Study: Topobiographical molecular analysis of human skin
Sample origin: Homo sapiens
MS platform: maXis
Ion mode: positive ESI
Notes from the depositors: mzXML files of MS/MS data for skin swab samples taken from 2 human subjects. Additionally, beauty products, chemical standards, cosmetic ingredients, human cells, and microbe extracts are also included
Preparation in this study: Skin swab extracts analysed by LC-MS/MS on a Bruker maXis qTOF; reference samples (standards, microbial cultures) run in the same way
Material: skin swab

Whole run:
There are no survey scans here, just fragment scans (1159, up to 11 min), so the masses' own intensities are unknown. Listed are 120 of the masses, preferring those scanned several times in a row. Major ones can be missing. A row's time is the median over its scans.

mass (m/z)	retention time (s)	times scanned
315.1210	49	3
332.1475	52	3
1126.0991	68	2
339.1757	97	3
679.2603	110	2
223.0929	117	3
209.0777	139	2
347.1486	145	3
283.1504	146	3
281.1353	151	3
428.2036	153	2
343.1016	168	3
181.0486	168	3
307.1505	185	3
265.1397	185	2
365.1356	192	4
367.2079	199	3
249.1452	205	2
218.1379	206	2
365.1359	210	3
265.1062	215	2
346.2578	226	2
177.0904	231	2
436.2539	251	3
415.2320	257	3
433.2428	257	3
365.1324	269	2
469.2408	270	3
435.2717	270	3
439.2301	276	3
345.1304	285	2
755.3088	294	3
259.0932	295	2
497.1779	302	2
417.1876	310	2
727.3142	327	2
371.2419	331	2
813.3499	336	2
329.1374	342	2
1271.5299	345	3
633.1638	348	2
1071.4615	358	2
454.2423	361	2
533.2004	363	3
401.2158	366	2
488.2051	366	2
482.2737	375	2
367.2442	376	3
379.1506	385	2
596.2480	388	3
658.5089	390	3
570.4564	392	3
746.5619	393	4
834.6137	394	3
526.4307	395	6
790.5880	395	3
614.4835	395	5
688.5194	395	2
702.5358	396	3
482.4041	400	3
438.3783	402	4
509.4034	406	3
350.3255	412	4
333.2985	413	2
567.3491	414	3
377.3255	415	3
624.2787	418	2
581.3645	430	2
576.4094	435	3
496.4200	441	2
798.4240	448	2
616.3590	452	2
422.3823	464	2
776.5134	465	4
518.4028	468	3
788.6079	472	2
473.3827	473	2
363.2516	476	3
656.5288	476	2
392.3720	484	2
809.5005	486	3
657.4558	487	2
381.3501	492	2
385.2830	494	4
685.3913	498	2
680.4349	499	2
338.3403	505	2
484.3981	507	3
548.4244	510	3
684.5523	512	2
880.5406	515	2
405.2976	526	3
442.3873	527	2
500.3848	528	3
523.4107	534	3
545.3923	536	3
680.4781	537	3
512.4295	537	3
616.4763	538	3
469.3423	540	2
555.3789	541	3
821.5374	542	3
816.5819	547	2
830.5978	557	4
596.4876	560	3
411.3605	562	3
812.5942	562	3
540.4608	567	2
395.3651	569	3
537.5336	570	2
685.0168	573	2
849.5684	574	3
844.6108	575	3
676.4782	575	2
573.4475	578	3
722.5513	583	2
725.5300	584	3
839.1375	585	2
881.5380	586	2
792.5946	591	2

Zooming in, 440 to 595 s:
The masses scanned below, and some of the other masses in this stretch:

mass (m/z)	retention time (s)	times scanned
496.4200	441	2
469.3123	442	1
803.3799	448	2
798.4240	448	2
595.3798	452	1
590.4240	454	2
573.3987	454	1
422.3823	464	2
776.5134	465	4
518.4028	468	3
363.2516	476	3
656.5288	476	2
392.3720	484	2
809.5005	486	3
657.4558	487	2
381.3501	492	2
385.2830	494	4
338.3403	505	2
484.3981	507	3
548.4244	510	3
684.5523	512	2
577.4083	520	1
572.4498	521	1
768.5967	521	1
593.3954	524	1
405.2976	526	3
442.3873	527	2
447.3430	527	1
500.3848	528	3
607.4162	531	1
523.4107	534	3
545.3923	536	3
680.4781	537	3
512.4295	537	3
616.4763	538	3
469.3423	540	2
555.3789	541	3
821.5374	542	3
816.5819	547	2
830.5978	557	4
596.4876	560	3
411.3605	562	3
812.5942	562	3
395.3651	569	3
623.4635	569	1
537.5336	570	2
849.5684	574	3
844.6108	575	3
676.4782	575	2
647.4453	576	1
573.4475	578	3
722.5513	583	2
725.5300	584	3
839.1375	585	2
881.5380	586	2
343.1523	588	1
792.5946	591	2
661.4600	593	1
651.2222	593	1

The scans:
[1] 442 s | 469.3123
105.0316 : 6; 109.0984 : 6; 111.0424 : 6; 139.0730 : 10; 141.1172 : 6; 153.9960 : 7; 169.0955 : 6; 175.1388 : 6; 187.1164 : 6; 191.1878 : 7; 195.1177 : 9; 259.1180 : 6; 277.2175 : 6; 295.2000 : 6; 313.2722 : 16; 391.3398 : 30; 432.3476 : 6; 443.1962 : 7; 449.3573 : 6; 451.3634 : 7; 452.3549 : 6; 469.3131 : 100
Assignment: Ion formula probably C24H46NaO7+. This ion alone may not settle the call.

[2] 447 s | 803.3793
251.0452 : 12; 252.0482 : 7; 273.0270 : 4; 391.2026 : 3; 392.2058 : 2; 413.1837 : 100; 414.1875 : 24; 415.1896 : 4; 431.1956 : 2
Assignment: Ion formula probably C44H62NaO8P2+.

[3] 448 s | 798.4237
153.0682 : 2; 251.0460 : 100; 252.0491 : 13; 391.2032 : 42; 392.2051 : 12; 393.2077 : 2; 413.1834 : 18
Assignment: [2M+NH4]+ of C22H31O4P; a weak lead is Isodecyl diphenyl phosphate, CC(C)CCCCCCCOP(=O)(Oc1ccccc1)Oc1ccccc1 or something close to it. This ion alone may not settle the call.

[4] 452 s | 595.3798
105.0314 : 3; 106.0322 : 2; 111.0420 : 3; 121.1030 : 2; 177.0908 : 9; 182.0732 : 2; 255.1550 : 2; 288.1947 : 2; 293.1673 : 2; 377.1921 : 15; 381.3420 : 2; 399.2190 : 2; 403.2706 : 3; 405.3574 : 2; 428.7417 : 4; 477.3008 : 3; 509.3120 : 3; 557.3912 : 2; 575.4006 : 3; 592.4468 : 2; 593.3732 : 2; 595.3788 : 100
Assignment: Ion formula probably C31H56NaO9+. This ion alone may not settle the call.

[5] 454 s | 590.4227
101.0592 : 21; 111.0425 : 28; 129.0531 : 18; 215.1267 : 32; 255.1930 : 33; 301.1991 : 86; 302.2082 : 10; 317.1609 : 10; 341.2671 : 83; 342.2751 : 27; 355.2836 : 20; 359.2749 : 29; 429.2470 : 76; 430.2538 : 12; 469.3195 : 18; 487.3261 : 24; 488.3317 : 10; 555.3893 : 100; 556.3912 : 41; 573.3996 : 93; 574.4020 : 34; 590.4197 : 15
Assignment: C31H60NO9+; most likely C31H56O9 as [M+NH4]+. No structure assigned. A better scan would help confirm this.

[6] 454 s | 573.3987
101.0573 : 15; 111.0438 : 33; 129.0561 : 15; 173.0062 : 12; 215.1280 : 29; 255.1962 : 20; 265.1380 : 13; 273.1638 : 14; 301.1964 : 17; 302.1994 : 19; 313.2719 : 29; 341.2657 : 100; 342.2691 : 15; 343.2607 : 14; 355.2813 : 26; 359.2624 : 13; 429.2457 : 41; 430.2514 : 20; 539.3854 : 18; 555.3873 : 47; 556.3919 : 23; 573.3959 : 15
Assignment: Appears at about the same time as scan 5, and the two masses fit one molecule, C31H56O9, as [M+NH4]+ there and [M+H]+ here. The ion is then C31H57O9+.

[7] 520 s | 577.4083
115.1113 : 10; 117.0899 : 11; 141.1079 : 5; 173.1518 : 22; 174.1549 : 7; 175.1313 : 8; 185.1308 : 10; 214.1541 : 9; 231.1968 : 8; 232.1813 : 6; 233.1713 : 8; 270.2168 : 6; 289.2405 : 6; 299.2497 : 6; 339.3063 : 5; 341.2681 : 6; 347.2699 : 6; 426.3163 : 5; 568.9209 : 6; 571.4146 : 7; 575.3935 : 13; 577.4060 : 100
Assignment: C32H58NaO7+; most likely C32H58O7 as [M+Na]+. No structure assigned. This ion alone may not settle the call.

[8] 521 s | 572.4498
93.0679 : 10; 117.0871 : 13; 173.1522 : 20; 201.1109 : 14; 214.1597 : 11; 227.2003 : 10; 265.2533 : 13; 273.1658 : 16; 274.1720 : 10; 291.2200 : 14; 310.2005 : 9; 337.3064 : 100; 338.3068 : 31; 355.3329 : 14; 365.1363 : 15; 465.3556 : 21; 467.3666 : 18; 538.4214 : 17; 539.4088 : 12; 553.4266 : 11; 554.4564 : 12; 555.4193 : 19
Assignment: Elutes with scan 7, and the two masses fit one molecule, C32H58O7, as [M+Na]+ there and [M+NH4]+ here. So this ion is probably C32H62NO7+.

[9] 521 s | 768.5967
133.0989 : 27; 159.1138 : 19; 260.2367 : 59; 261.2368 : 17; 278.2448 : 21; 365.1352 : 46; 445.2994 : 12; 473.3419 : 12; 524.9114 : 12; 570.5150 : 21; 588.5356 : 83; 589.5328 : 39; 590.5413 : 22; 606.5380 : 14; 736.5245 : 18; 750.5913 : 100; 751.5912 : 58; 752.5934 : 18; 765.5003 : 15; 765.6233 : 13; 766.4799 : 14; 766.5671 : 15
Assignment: Precursor loses C6H10O5 to 606.5380, C6H12O6 to 588.5356. Fragment formulas: 750.5913 C44H80NO8+, 588.5356 C38H70NO3+, 260.2367 C18H30N+. Probably HexCer 38:3;O3, C44H81NO9, as [M+H]+.

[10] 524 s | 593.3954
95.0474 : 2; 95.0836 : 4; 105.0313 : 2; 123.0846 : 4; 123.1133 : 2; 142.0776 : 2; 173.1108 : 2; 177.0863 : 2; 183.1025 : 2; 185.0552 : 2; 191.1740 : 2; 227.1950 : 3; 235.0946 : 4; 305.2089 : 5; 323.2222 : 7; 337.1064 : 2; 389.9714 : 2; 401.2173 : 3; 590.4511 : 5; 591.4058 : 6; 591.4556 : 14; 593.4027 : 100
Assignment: Ion formula probably C32H58NaO8+. This ion alone may not settle the call.

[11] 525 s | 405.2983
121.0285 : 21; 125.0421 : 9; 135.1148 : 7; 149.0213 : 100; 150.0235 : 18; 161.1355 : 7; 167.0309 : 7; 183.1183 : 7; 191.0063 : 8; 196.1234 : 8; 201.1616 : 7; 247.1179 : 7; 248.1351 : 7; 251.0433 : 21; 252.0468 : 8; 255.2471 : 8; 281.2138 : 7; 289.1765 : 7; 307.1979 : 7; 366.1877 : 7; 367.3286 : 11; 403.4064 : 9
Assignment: [M+H]+ of C25H40O4; a weak lead is 2-O-(6-methylheptyl) 1-O-nonyl benzene-1,2-dicarboxylate, CCCCCCCCCOC(=O)c1ccccc1C(=O)OCCCCCC(C)C or something close to it. Likely class: Benzene and substituted derivatives. A better scan would help confirm this.

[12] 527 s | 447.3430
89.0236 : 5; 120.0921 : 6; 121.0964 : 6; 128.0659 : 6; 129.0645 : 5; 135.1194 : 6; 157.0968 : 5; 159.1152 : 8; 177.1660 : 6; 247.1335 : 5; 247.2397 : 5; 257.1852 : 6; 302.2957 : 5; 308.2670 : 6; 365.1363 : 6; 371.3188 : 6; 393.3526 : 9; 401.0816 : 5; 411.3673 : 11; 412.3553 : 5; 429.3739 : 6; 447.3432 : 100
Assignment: Ion formula C26H48NaO4+; adduct and structure open. This ion alone may not settle the call.

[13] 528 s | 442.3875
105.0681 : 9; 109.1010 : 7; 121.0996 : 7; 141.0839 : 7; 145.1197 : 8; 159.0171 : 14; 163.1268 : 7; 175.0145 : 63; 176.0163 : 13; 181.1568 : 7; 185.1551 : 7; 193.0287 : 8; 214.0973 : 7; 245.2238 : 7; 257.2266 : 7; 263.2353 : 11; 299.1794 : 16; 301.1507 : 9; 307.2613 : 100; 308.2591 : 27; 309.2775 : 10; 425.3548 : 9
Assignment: Fragments: 309.2775 C20H37O2+, 105.0681 C8H9+. C26H52NO4+; most likely C26H48O4 as [M+NH4]+. No structure assigned. Much of the strong signal is not assigned to this ion.

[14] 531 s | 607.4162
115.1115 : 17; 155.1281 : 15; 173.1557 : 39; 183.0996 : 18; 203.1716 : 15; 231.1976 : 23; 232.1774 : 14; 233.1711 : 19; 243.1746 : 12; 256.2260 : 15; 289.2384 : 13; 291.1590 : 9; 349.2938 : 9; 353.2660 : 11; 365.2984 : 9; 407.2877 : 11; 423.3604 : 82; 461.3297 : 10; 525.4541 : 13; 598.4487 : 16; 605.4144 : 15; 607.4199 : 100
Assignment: C33H60NaO8+; most likely C33H60O8 as [M+Na]+. No structure assigned. This ion alone may not settle the call.

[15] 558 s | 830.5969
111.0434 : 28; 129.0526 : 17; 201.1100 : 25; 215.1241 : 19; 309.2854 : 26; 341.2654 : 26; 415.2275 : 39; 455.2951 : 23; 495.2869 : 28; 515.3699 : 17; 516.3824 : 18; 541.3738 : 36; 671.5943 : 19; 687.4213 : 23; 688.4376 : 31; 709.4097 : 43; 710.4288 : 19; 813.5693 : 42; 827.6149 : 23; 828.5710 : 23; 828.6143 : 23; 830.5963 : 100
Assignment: Precursor loses NH3 to 813.5693. Ion formula probably C45H84NO12+. A better scan would help confirm this.

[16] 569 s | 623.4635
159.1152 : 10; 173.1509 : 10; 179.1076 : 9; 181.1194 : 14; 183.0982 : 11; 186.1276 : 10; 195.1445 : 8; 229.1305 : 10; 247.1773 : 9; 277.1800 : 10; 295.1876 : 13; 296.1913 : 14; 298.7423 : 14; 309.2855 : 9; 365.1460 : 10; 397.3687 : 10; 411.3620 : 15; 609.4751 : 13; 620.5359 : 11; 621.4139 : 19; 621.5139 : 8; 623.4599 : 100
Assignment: Ion formula probably C38H64NaO5+. This ion alone may not settle the call.

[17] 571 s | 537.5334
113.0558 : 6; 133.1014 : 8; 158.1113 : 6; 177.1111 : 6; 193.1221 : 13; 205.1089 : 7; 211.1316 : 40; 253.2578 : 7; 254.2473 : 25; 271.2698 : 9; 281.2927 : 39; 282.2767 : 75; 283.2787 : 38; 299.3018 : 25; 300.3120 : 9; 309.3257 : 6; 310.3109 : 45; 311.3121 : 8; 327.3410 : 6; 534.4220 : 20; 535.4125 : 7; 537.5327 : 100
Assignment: Ion formula probably C34H69N2O2+. This spectrum alone may not be enough to confirm it.
Structure candidates for C34H68N2O2 [M+H]+, most likely first: N-[2-(hexadecanoylamino)ethyl]hexadecanamide, CCCCCCCCCCCCCCCC(=O)NCCNC(=O)CCCCCCCCCCCCCCC, p=42%; other, p=58%

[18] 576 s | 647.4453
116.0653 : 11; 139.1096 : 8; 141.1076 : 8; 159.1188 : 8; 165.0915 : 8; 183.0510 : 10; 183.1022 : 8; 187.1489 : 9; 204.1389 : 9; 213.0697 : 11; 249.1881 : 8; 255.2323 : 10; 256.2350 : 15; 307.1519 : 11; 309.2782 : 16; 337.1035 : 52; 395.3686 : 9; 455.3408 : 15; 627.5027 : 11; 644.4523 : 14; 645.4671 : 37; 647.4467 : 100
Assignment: Ion formula probably C36H64NaO8+. This ion alone may not settle the call.

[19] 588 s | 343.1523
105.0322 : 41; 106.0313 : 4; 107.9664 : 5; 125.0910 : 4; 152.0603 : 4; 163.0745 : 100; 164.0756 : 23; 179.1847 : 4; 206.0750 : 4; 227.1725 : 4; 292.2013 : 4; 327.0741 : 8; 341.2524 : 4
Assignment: [M+H]+ of C20H22O5; a weak lead is Di(propylene glycol) dibenzoate, CC(COCC(C)OC(=O)c1ccccc1)OC(=O)c1ccccc1 or something close to it. A better scan would help confirm this.
Structure candidates for C20H22O5 [M+H]+, most likely first: Di(propylene glycol) dibenzoate, CC(COCC(C)OC(=O)c1ccccc1)OC(=O)c1ccccc1, p=28%; 2-(2-benzoyloxypropoxy)propyl benzoate, CC(COC(=O)c1ccccc1)OCC(C)OC(=O)c1ccccc1, p=16%; 3-(3-benzoyloxypropoxy)propyl benzoate, O=C(OCCCOCCCOC(=O)c1ccccc1)c1ccccc1, p=8%; 3-(2-benzoyloxypropoxy)propyl benzoate, CC(COCCCOC(=O)c1ccccc1)OC(=O)c1ccccc1, p=3%; other, p=45%

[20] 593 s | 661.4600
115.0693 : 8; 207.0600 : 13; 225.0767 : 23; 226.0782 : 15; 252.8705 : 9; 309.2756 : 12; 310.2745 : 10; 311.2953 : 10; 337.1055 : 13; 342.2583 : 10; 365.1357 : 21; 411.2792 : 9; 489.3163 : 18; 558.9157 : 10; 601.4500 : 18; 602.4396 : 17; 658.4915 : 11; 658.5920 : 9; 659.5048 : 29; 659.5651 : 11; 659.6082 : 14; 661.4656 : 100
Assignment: Ion formula probably C37H66NaO8+. This ion alone may not settle the call.

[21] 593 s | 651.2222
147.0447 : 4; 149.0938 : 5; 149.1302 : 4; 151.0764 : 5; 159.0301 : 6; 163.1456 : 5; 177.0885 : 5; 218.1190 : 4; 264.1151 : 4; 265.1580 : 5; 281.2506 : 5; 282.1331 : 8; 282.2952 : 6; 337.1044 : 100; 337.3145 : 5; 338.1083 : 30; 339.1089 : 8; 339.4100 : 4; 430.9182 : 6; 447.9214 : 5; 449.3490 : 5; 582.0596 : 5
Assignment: Ion formula probably C36H36NaO10+. A better scan would help confirm this.

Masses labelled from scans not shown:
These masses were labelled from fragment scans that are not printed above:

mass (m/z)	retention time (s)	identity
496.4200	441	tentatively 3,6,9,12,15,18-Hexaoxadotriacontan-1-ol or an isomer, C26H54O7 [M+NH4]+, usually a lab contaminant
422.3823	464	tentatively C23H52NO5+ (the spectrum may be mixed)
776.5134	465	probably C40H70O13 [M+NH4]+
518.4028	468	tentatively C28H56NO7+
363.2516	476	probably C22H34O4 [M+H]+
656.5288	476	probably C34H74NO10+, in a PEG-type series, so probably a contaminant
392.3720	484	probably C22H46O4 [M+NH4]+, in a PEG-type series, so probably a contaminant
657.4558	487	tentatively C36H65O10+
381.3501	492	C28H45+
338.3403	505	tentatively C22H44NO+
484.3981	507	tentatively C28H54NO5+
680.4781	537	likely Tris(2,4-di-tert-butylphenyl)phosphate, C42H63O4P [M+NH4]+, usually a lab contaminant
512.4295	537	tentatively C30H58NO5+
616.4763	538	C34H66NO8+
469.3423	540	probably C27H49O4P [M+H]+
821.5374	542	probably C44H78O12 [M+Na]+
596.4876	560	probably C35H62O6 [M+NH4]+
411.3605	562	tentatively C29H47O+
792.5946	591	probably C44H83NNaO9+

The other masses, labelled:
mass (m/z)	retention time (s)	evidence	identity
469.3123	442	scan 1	tentatively C24H46NaO7+
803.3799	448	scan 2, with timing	probably [2M+Na]+ of the molecule that gives 798.4240 (tentatively Isodecyl diphenyl phosphate or an isomer), usually a lab contaminant
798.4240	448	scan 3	tentatively Isodecyl diphenyl phosphate or an isomer, C22H31O4P [2M+NH4]+, usually a lab contaminant
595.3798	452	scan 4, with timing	probably [M+Na]+ of the molecule that gives 573.3987 (C31H56O9)
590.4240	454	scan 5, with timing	probably [M+NH4]+ of the molecule that gives 573.3987 (C31H56O9)
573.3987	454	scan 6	probably C31H56O9 [M+H]+
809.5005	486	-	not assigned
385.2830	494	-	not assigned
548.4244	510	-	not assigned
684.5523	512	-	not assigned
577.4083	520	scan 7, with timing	probably [M+Na]+ of the molecule that gives 572.4498 (C32H58O7)
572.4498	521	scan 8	probably C32H58O7 [M+NH4]+
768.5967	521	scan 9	likely HexCer 38:3;O3, C44H81NO9 [M+H]+
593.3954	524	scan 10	tentatively C32H58NaO8+
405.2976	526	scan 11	tentatively 2-O-(6-methylheptyl) 1-O-nonyl benzene-1,2-dicarboxylate or an isomer, C25H40O4 [M+H]+, usually a lab contaminant
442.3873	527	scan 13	probably C26H48O4 [M+NH4]+ (the spectrum may be mixed)
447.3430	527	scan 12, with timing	probably [M+Na]+ of the molecule that gives 442.3873 (C26H48O4)
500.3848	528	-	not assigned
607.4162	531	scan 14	probably C33H60O8 [M+Na]+
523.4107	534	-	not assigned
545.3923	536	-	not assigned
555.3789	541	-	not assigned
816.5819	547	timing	probably [M+NH4]+ of the molecule that gives 821.5374 (C44H78O12)
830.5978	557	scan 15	tentatively C45H84NO12+
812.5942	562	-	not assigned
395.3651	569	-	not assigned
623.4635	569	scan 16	tentatively C38H64NaO5+
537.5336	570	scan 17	tentatively C34H69N2O2+
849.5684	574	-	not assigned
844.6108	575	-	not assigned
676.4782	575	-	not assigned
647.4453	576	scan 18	tentatively C36H64NaO8+
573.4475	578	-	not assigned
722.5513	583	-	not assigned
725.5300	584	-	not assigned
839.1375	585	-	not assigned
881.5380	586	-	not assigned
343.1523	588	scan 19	tentatively Di(propylene glycol) dibenzoate or an isomer, C20H22O5 [M+H]+, usually a lab contaminant
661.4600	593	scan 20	tentatively C37H66NaO8+
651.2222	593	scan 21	tentatively C36H36NaO10+

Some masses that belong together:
- At 448 s, 2 masses probably come from one molecule, tentatively Isodecyl diphenyl phosphate or an isomer (C22H31O4P), usually a lab contaminant: 798.4240 [2M+NH4]+ and 803.3799 [2M+Na]+.
- At 454 s, 3 masses probably come from one molecule, C31H56O9: 573.3987 [M+H]+, 595.3798 [M+Na]+ and 590.4240 [M+NH4]+.
- At 521 s, 2 masses probably come from one molecule, C32H58O7: 572.4498 [M+NH4]+ and 577.4083 [M+Na]+.
- At 527 s, 2 masses probably come from one molecule, C26H48O4: 442.3873 [M+NH4]+ and 447.3430 [M+Na]+.
- At 542 s, 2 masses probably come from one molecule, C44H78O12: 821.5374 [M+Na]+ and 816.5819 [M+NH4]+.